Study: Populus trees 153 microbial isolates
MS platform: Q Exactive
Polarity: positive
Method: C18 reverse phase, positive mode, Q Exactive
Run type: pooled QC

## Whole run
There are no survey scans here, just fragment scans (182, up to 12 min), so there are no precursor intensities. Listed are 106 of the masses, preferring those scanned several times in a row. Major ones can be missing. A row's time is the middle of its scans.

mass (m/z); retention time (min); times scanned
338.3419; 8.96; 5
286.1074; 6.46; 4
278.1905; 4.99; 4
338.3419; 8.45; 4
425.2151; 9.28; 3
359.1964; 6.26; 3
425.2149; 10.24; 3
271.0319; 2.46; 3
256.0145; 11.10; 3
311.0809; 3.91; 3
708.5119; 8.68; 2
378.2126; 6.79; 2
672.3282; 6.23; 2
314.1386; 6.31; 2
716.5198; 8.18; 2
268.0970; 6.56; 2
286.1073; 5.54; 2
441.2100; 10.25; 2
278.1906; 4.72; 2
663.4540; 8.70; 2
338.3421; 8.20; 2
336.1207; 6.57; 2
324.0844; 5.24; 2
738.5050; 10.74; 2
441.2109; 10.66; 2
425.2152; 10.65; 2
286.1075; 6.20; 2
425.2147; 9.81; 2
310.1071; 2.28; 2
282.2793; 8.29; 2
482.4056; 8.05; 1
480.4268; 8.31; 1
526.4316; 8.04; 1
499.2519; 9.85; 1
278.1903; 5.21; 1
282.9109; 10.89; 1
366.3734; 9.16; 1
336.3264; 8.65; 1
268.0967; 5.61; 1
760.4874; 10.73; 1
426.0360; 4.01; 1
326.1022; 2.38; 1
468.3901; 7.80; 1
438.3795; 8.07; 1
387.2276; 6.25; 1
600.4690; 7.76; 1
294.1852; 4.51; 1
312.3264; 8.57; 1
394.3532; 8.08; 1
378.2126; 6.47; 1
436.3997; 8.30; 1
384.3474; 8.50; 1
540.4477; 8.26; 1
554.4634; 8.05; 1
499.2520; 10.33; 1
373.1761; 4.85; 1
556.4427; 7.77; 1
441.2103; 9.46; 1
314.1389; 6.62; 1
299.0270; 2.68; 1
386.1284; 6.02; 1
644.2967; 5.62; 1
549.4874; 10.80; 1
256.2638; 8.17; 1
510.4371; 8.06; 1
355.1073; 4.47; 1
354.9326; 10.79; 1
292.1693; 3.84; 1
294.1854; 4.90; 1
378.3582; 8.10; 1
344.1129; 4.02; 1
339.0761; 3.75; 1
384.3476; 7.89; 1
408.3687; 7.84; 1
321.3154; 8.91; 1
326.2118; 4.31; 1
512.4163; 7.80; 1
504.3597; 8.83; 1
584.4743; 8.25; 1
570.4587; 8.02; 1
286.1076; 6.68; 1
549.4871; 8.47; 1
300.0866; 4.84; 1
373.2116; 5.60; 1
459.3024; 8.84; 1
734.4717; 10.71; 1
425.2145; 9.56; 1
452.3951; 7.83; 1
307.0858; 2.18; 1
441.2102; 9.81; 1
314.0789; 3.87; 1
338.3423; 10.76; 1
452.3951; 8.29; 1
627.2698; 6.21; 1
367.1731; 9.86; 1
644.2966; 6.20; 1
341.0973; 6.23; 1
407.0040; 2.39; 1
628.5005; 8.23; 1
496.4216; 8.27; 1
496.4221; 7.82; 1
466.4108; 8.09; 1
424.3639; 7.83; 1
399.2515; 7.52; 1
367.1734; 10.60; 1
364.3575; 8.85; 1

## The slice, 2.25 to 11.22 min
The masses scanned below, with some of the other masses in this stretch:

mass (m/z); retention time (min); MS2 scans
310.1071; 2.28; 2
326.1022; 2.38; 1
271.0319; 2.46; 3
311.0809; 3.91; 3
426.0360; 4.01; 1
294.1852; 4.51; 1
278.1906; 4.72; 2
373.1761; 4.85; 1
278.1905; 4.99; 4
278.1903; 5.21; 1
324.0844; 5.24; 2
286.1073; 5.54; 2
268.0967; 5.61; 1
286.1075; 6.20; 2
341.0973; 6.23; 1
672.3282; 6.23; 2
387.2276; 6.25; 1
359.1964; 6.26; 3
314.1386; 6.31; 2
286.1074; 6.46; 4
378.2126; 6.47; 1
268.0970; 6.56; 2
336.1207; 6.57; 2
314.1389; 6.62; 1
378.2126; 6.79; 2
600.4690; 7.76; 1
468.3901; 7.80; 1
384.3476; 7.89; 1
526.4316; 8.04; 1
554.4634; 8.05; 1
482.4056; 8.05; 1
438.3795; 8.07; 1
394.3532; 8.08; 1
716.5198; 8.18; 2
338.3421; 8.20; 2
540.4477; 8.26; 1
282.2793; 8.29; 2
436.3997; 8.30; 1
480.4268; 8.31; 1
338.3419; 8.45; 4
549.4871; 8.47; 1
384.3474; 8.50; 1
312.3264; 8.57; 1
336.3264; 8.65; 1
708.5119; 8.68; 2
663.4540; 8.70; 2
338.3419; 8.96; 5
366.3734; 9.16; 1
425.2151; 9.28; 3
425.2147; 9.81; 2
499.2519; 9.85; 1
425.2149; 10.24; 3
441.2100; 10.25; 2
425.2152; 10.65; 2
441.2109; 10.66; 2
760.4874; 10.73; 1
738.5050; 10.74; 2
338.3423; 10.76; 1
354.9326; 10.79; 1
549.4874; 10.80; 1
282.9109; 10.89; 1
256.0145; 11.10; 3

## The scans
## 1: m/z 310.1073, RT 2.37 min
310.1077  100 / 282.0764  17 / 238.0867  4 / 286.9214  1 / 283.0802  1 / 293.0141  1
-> Likely formula C18H15NO4 ([M+H]+, ion C18H16NO4+). (p = 0.81).
Candidates for C18H15NO4 [M+H]+, with the chance of each:
  12% ethyl 4-(1,3-dioxo-4H-isoquinolin-2-yl)benzoate, CCOC(=O)c1ccc(N2C(=O)Cc3ccccc3C2=O)cc1
  88% other
Peak assignments:
  310.1077 precursor
  282.0764 C16H12NO4+ loss of C2H4
  238.0867 C15H12NO2+ loss of C3H4O2

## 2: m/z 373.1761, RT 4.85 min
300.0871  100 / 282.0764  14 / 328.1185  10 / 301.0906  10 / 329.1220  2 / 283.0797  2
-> Likely formula C20H24N2O5 ([M+H]+, ion C20H25N2O5+). A better scan would help confirm this. (p = 0.85).
Peak assignments:
  328.1185 C18H18NO5+ loss of C2H7N
  300.0871 C16H14NO5+ loss of C4H11N

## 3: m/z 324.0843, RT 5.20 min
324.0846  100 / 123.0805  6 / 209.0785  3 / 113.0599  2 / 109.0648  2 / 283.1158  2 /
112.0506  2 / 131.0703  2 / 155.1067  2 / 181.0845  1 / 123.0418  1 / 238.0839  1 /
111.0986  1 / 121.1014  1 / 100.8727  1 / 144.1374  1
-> Best ion formula, uncertain: C16H15NNaO5+.

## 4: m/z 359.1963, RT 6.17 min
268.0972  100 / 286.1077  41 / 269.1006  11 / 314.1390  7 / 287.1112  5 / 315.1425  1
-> Best ion formula, uncertain: C20H27N2O4+. Some main peaks are unassigned, so the spectrum may be mixed.

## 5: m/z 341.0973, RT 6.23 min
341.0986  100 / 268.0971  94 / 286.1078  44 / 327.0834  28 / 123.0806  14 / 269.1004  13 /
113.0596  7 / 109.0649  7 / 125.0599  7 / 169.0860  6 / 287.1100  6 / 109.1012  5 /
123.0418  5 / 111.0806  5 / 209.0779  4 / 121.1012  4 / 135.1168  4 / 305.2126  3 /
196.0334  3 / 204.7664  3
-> Low-mass fragments fit 125.0599 C7H9O2+, 123.0806 C8H11O+, 113.0596 C6H9O2+, 109.1012 C8H13+, 109.0649 C7H9O+.

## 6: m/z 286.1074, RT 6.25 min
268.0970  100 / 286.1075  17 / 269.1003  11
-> [M+H]+ of C16H15NO4, probably Coumarin 343, O=C(O)c1cc2cc3c4c(c2oc1=O)CCCN4CCC3. (p = 0.81). Likely class: Coumarins and derivatives.
Candidates for C16H15NO4 [M+H]+, with the chance of each:
  81% Coumarin 343, O=C(O)c1cc2cc3c4c(c2oc1=O)CCCN4CCC3
  19% other
Peak assignments:
  286.1075 precursor
  268.0970 C16H14NO3+ loss of H2O

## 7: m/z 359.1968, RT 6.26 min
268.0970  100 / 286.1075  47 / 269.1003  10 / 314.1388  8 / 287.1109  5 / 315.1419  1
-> Best ion formula, uncertain: C20H27N2O4+. Some main peaks are unassigned, so the spectrum may be mixed.

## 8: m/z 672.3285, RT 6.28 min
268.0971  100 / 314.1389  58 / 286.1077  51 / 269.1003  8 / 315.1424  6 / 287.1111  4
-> Ranked ion formulas (unconfirmed): C38H46N3O8+ 0.09.

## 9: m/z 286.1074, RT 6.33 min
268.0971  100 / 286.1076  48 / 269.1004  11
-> [M+H]+ of C16H15NO4, probably Coumarin 343, O=C(O)c1cc2cc3c4c(c2oc1=O)CCCN4CCC3. (p = 0.81). Likely class: Coumarins and derivatives.
Candidates for C16H15NO4 [M+H]+, with the chance of each:
  81% Coumarin 343, O=C(O)c1cc2cc3c4c(c2oc1=O)CCCN4CCC3
  19% other
Peak assignments:
  286.1076 precursor
  268.0971 C16H14NO3+ loss of H2O

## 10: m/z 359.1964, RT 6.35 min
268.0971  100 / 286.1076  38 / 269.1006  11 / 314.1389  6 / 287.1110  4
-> Best ion formula, uncertain: C20H27N2O4+. Some main peaks are unassigned, so the spectrum may be mixed.

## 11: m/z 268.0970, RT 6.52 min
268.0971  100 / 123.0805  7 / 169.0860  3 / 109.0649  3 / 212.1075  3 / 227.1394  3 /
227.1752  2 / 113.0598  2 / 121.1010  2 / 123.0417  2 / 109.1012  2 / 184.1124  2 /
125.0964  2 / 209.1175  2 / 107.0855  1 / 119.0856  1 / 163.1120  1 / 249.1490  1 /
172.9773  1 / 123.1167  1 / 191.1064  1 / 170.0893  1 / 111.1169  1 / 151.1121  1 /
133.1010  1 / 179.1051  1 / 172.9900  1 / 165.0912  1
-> The ion is C16H14NO3+. A better scan would help confirm this.

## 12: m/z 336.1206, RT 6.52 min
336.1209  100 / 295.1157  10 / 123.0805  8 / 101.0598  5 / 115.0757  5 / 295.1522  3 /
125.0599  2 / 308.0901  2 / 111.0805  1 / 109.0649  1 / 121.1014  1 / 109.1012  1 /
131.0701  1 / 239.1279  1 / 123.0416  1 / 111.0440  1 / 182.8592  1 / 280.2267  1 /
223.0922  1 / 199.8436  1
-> The ion is C18H19NNaO4+. (p = 0.96). Likely class: Coumarins and derivatives. Another ion of the same compound would help confirm this.
Peak assignments:
  336.1209 precursor
  308.0901 C16H15NNaO4+ loss of C2H4
  131.0701 C6H11O3+
  125.0599 C7H9O2+
  123.0805 C8H11O+
  121.1014 C9H13+
  115.0757 C6H11O2+
  111.0805 C7H11O+
  111.0440 C6H7O2+
  109.1012 C8H13+
  109.0649 C7H9O+
  101.0598 C5H9O2+

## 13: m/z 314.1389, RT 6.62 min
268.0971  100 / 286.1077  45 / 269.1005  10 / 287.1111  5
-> Coumarin 314, CCOC(=O)c1cc2cc3c4c(c2oc1=O)CCCN4CCC3; C18H19NO4, [M+H]+. No standard was run. (p = 0.94). Likely class: Coumarins and derivatives.
Candidates for C18H19NO4 [M+H]+, with the chance of each:
  94% Coumarin 314, CCOC(=O)c1cc2cc3c4c(c2oc1=O)CCCN4CCC3
  6% other
Peak assignments:
  286.1077 C16H16NO4+ loss of C2H4
  268.0971 C16H14NO3+ loss of C2H6O

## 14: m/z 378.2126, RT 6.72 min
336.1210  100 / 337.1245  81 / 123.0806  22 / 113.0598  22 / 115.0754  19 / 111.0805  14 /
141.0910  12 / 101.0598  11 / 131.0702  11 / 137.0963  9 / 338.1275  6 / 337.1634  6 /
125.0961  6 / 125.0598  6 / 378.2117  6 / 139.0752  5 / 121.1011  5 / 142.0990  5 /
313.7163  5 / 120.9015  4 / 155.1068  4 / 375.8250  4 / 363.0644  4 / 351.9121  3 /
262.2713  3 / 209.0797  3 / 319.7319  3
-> Best ion formula, uncertain: C17H32NO8+. Another ion of the same compound would help confirm this. Some main peaks are unassigned, so the spectrum may be mixed.

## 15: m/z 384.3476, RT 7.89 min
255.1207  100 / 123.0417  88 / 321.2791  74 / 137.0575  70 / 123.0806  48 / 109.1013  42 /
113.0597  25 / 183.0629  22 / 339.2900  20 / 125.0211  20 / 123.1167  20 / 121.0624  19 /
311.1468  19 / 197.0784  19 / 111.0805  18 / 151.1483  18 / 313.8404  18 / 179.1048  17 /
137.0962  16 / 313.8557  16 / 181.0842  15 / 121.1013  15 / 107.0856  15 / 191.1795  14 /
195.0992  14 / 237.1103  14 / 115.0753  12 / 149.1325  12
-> Neutral losses: C2H7N to 339.2900. Low-mass fragments fit 151.1483 C11H19+, 149.1325 C11H17+, 137.0962 C9H13O+, 123.1167 C9H15+, 123.0806 C8H11O+, 121.1013 C9H13+, 115.0753 C6H11O2+, 113.0597 C6H9O2+, 111.0805 C7H11O+, 109.1013 C8H13+, 107.0856 C8H11+.

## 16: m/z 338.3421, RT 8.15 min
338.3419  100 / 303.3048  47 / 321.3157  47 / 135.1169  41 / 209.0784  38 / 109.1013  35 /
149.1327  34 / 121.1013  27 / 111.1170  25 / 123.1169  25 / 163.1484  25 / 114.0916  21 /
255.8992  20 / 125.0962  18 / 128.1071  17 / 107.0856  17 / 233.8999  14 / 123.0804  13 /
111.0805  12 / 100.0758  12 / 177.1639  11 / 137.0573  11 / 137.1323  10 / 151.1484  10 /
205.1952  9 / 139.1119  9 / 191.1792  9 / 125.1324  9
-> Tentatively the lipid FA 22:1 amide (C22H43NO, [M+H]+). (p = 0.58).
Peak assignments:
  338.3419 precursor
  321.3157 C22H41O+ loss of NH3
  303.3048 C22H39+ loss of H2O + NH3
  177.1639 C13H21+
  163.1484 C12H19+
  151.1484 C11H19+ loss of C11H25NO
  149.1327 C11H17+
  139.1119 C9H15O+ loss of C13H29N
  137.1323 C10H17+
  135.1169 C10H15+
  128.1071 C7H14NO+
  125.1324 C9H17+
  125.0962 C8H13O+
  123.1169 C9H15+
  123.0804 C8H11O+
  121.1013 C9H13+
  114.0916 C6H12NO+
  111.1170 C8H15+
  111.0805 C7H11O+
  109.1013 C8H13+
  107.0856 C8H11+
  100.0758 C5H10NO+

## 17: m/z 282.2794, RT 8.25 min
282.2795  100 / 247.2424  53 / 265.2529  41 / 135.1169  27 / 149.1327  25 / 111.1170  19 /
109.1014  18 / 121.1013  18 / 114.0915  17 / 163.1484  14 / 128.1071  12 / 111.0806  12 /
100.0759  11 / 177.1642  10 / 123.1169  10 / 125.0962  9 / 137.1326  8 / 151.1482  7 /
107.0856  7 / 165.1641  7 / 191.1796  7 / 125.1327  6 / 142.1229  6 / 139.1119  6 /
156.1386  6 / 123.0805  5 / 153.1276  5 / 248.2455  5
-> Tentatively the lipid FA 18:1 amide (C18H35NO, [M+H]+). (p = 0.52).
Peak assignments:
  282.2795 precursor
  265.2529 C18H33O+ loss of NH3
  247.2424 C18H31+ loss of H2O + NH3
  165.1641 C12H21+ loss of C6H15NO
  156.1386 C9H18NO+ loss of C9H18
  153.1276 C10H17O+ loss of C8H19N
  151.1482 C11H19+ loss of C7H17NO
  149.1327 C11H17+
  142.1229 C8H16NO+ loss of C10H20
  139.1119 C9H15O+ loss of C9H21N
  137.1326 C10H17+ loss of C8H19NO
  135.1169 C10H15+
  128.1071 C7H14NO+ loss of C11H22
  125.1327 C9H17+ loss of C9H19NO
  125.0962 C8H13O+ loss of C10H23N
  123.1169 C9H15+ loss of C9H21NO
  123.0805 C8H11O+
  121.1013 C9H13+
  114.0915 C6H12NO+ loss of C12H24
  111.1170 C8H15+ loss of C10H21NO
  111.0806 C7H11O+ loss of C11H25N
  109.1014 C8H13+ loss of C10H23NO
  107.0856 C8H11+
  100.0759 C5H10NO+ loss of C13H26

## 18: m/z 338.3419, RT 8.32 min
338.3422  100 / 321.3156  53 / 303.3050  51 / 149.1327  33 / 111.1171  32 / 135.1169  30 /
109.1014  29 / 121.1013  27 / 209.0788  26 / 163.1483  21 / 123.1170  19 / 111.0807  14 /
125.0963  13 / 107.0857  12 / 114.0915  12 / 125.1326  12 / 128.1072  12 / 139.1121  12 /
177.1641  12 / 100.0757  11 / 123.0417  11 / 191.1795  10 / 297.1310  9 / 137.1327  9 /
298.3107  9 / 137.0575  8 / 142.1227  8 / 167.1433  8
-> Tentatively the lipid FA 22:1 amide (C22H43NO, [M+H]+). (p = 0.52).
Peak assignments:
  338.3422 precursor
  321.3156 C22H41O+ loss of NH3
  303.3050 C22H39+ loss of H2O + NH3
  298.3107 C19H40NO+ loss of C3H4
  177.1641 C13H21+
  167.1433 C11H19O+ loss of C11H25N
  163.1483 C12H19+
  149.1327 C11H17+
  142.1227 C8H16NO+ loss of C14H28
  139.1121 C9H15O+ loss of C13H29N
  137.1327 C10H17+
  135.1169 C10H15+
  128.1072 C7H14NO+
  125.1326 C9H17+
  125.0963 C8H13O+
  123.1170 C9H15+
  121.1013 C9H13+
  114.0915 C6H12NO+
  111.1171 C8H15+
  111.0807 C7H11O+
  109.1014 C8H13+
  107.0857 C8H11+
  100.0757 C5H10NO+

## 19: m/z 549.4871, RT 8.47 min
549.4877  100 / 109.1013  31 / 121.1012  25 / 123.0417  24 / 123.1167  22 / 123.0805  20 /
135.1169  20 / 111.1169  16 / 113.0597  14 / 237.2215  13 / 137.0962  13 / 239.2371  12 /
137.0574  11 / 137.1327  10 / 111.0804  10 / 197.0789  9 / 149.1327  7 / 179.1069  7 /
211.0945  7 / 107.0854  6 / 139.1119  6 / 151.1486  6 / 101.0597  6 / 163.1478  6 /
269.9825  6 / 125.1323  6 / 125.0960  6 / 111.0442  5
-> Low-mass fragments fit 163.1478 C12H19+, 151.1486 C11H19+, 149.1327 C11H17+, 139.1119 C9H15O+, 137.1327 C10H17+, 137.0962 C9H13O+, 135.1169 C10H15+, 125.1323 C9H17+, 125.0960 C8H13O+, 123.1167 C9H15+, 123.0805 C8H11O+, 121.1012 C9H13+, 113.0597 C6H9O2+, 111.1169 C8H15+, 111.0804 C7H11O+, 111.0442 C6H7O2+, 109.1013 C8H13+, 107.0854 C8H11+, 101.0597 C5H9O2+.

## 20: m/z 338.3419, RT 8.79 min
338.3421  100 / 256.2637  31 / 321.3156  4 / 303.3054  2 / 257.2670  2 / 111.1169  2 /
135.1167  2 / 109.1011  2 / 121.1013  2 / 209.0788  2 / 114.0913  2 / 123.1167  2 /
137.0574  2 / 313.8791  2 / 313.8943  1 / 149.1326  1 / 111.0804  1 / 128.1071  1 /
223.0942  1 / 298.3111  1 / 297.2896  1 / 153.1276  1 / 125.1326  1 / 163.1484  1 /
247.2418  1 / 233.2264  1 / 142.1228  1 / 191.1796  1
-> Probably FA 22:1 amide, C22H43NO, as [M+H]+. (p = 0.82).
Peak assignments:
  338.3421 precursor
  321.3156 C22H41O+ loss of NH3
  303.3054 C22H39+ loss of H2O + NH3
  256.2637 C16H34NO+ loss of C6H10
  149.1326 C11H17+
  135.1167 C10H15+
  128.1071 C7H14NO+
  123.1167 C9H15+
  121.1013 C9H13+
  114.0913 C6H12NO+
  111.1169 C8H15+
  111.0804 C7H11O+
  109.1011 C8H13+

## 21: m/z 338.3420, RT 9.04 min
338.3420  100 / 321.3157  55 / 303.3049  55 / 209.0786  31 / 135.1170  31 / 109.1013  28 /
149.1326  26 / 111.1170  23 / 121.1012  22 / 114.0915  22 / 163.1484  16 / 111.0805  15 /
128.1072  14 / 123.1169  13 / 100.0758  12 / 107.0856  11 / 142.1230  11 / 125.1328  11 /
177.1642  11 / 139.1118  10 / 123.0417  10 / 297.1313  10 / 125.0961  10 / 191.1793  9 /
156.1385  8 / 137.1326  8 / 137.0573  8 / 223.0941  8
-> Tentatively the lipid FA 22:1 amide (C22H43NO, [M+H]+). (p = 0.59).
Peak assignments:
  338.3420 precursor
  321.3157 C22H41O+ loss of NH3
  303.3049 C22H39+ loss of H2O + NH3
  177.1642 C13H21+
  163.1484 C12H19+
  156.1385 C9H18NO+ loss of C13H26
  149.1326 C11H17+
  142.1230 C8H16NO+ loss of C14H28
  139.1118 C9H15O+ loss of C13H29N
  137.1326 C10H17+
  135.1170 C10H15+
  128.1072 C7H14NO+
  125.1328 C9H17+
  125.0961 C8H13O+
  123.1169 C9H15+
  121.1012 C9H13+
  114.0915 C6H12NO+
  111.1170 C8H15+
  111.0805 C7H11O+
  109.1013 C8H13+
  107.0856 C8H11+
  100.0758 C5H10NO+

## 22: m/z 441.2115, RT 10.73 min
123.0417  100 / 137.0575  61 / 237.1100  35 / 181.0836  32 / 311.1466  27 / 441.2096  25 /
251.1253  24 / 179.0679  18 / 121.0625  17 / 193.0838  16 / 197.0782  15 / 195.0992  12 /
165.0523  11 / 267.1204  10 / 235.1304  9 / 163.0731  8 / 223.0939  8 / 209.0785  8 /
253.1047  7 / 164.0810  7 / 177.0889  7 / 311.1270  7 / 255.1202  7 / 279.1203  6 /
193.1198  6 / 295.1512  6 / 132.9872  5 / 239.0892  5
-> Likely formula C20H34O9 ([M+Na]+, ion C20H34NaO9+). (p = 0.86).
Peak assignments:
  441.2096 precursor
  311.1466 C14H24NaO6+ loss of C6H10O3
  295.1512 C14H24NaO5+ loss of C6H10O4
  279.1203 C13H20NaO5+ loss of C7H14O4
  267.1204 C12H20NaO5+ loss of C8H14O4
  255.1202 C11H20NaO5+ loss of C9H14O4
  253.1047 C11H18NaO5+ loss of C9H16O4
  251.1253 C12H20NaO4+ loss of C8H14O5
  239.0892 C10H16NaO5+
  237.1100 C11H18NaO4+
  235.1304 C12H20NaO3+
  223.0939 C10H16NaO4+
  209.0785 C9H14NaO4+
  197.0782 C8H14NaO4+
  195.0992 C9H16NaO3+
  193.1198 C10H18NaO2+
  193.0838 C9H14NaO3+
  181.0836 C8H14NaO3+
  179.0679 C8H12NaO3+
  177.0889 C9H14NaO2+
  165.0523 C7H10NaO3+
  163.0731 C8H12NaO2+
  137.0575 C6H10NaO2+
  121.0625 C6H10NaO+

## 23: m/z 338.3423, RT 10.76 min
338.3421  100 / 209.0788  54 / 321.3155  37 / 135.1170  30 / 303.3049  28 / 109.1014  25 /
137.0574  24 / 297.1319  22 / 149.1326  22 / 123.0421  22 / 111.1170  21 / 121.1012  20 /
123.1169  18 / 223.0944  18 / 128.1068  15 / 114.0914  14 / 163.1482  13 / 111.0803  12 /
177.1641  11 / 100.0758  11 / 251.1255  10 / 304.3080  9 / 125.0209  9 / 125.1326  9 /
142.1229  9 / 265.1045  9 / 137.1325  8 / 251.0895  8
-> Tentatively the lipid FA 22:1 amide (C22H43NO, [M+H]+). (p = 0.57).
Peak assignments:
  338.3421 precursor
  321.3155 C22H41O+ loss of NH3
  303.3049 C22H39+ loss of H2O + NH3
  177.1641 C13H21+
  163.1482 C12H19+
  149.1326 C11H17+
  142.1229 C8H16NO+ loss of C14H28
  137.1325 C10H17+
  135.1170 C10H15+
  128.1068 C7H14NO+
  125.1326 C9H17+
  123.1169 C9H15+
  121.1012 C9H13+
  114.0914 C6H12NO+
  111.1170 C8H15+
  111.0803 C7H11O+
  109.1014 C8H13+
  100.0758 C5H10NO+

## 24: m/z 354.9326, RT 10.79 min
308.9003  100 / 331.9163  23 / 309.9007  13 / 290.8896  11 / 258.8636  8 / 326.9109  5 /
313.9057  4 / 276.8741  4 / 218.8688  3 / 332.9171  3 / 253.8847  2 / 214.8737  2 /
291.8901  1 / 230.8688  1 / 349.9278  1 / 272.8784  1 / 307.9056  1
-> Likely inorganic or metal-containing ion. (p = 0.80)

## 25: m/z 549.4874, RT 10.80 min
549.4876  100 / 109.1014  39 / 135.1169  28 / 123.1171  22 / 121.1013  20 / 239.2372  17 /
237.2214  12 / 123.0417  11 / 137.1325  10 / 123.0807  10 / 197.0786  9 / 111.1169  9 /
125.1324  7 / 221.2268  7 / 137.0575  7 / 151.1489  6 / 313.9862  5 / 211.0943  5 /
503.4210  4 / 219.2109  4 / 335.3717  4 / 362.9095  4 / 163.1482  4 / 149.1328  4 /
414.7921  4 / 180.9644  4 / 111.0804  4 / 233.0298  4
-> Best ion formula, uncertain: C35H65O4+. A better scan would help confirm this. (p = 0.88).
Peak assignments:
  549.4876 precursor
  239.2372 C16H31O+
  237.2214 C16H29O+
  221.2268 C16H29+
  219.2109 C16H27+
  163.1482 C12H19+
  151.1489 C11H19+
  149.1328 C11H17+
  137.1325 C10H17+
  135.1169 C10H15+
  125.1324 C9H17+
  123.1171 C9H15+
  123.0807 C8H11O+
  121.1013 C9H13+
  111.1169 C8H15+
  111.0804 C7H11O+
  109.1014 C8H13+

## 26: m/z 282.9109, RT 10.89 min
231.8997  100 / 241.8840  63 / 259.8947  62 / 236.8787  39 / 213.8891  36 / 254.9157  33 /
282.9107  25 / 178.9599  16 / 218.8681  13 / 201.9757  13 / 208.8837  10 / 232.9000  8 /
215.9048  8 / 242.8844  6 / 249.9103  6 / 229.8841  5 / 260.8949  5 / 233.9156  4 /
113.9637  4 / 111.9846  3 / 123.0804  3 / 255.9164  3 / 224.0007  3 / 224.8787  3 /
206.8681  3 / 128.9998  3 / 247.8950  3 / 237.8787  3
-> Likely inorganic or metal-containing ion. (p = 0.80)

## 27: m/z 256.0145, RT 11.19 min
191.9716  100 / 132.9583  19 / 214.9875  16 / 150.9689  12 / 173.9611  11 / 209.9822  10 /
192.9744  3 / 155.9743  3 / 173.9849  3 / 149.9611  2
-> Likely inorganic or metal-containing ion. (p = 0.80)

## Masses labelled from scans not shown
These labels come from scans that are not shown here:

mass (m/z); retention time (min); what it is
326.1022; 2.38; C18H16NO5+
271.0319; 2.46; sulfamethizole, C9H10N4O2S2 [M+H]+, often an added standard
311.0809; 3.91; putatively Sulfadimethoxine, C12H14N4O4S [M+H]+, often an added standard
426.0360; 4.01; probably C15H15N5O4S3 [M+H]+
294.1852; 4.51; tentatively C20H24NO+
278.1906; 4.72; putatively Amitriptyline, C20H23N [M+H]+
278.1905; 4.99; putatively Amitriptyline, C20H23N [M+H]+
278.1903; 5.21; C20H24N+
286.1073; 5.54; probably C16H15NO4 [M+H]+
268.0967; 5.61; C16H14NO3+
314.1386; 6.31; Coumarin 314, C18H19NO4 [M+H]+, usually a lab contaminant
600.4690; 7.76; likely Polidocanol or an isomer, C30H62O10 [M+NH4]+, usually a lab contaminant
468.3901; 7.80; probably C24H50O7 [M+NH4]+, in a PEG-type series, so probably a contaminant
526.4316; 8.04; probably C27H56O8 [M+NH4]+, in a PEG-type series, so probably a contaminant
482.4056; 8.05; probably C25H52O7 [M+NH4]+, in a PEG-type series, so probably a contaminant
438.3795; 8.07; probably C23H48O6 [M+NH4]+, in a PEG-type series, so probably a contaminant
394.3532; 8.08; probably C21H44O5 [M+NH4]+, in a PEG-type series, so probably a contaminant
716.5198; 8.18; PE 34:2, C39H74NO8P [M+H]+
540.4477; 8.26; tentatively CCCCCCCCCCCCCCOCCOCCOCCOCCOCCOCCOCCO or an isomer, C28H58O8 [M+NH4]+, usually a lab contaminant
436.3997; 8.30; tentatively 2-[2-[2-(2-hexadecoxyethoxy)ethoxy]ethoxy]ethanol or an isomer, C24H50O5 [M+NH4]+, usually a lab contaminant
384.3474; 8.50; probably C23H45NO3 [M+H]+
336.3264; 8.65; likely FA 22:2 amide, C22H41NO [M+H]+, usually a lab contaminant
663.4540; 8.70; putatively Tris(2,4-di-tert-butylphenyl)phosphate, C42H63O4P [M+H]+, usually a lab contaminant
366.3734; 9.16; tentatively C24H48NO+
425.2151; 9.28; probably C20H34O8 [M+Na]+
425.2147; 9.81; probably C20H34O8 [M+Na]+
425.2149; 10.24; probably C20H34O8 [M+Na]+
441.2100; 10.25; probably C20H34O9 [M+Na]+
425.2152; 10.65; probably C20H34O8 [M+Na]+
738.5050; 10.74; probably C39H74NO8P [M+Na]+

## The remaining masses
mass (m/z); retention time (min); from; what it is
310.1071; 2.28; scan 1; probably C18H15NO4 [M+H]+
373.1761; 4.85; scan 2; probably C20H24N2O5 [M+H]+
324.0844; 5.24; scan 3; tentatively C16H15NNaO5+
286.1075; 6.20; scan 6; likely Coumarin 343, C16H15NO4 [M+H]+, usually a lab contaminant
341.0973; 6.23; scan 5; no label
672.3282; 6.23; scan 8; no label
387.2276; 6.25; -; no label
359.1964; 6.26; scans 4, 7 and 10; tentatively C20H27N2O4+ (the spectrum may be mixed)
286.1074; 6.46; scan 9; likely Coumarin 343, C16H15NO4 [M+H]+, usually a lab contaminant
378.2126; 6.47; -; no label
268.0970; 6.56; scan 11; probably C16H14NO3+
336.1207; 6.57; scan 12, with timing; probably [M+Na]+ of the molecule that gives 314.1389 (Coumarin 314), usually a lab contaminant
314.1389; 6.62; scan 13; Coumarin 314, C18H19NO4 [M+H]+, usually a lab contaminant
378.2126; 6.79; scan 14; tentatively C17H32NO8+ (the spectrum may be mixed)
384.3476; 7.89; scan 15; no label
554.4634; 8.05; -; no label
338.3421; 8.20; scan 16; tentatively FA 22:1 amide, C22H43NO [M+H]+, usually a lab contaminant
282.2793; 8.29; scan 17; tentatively FA 18:1 amide, C18H35NO [M+H]+, usually a lab contaminant
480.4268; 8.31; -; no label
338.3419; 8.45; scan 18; tentatively FA 22:1 amide, C22H43NO [M+H]+, usually a lab contaminant
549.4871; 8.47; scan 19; no label
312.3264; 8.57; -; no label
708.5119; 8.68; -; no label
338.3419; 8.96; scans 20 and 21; likely FA 22:1 amide, C22H43NO [M+H]+, usually a lab contaminant
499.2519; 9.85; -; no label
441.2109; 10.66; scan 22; probably C20H34O9 [M+Na]+
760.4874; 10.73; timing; probably [M+2Na-H]+ of the molecule that gives 738.5050 (C39H74NO8P)
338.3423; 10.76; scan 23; tentatively FA 22:1 amide, C22H43NO [M+H]+, usually a lab contaminant
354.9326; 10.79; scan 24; probably an inorganic or metal-containing ion
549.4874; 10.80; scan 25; tentatively C35H65O4+
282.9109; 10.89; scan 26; probably an inorganic or metal-containing ion
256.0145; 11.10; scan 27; probably an inorganic or metal-containing ion

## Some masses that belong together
- At 6.62 min, 2 masses probably come from one molecule, Coumarin 314 (C18H19NO4), usually a lab contaminant: 314.1389 [M+H]+ and 336.1207 [M+Na]+.
- At 10.74 min, 2 masses probably come from one molecule, C39H74NO8P: 738.5050 [M+Na]+ and 760.4874 [M+2Na-H]+.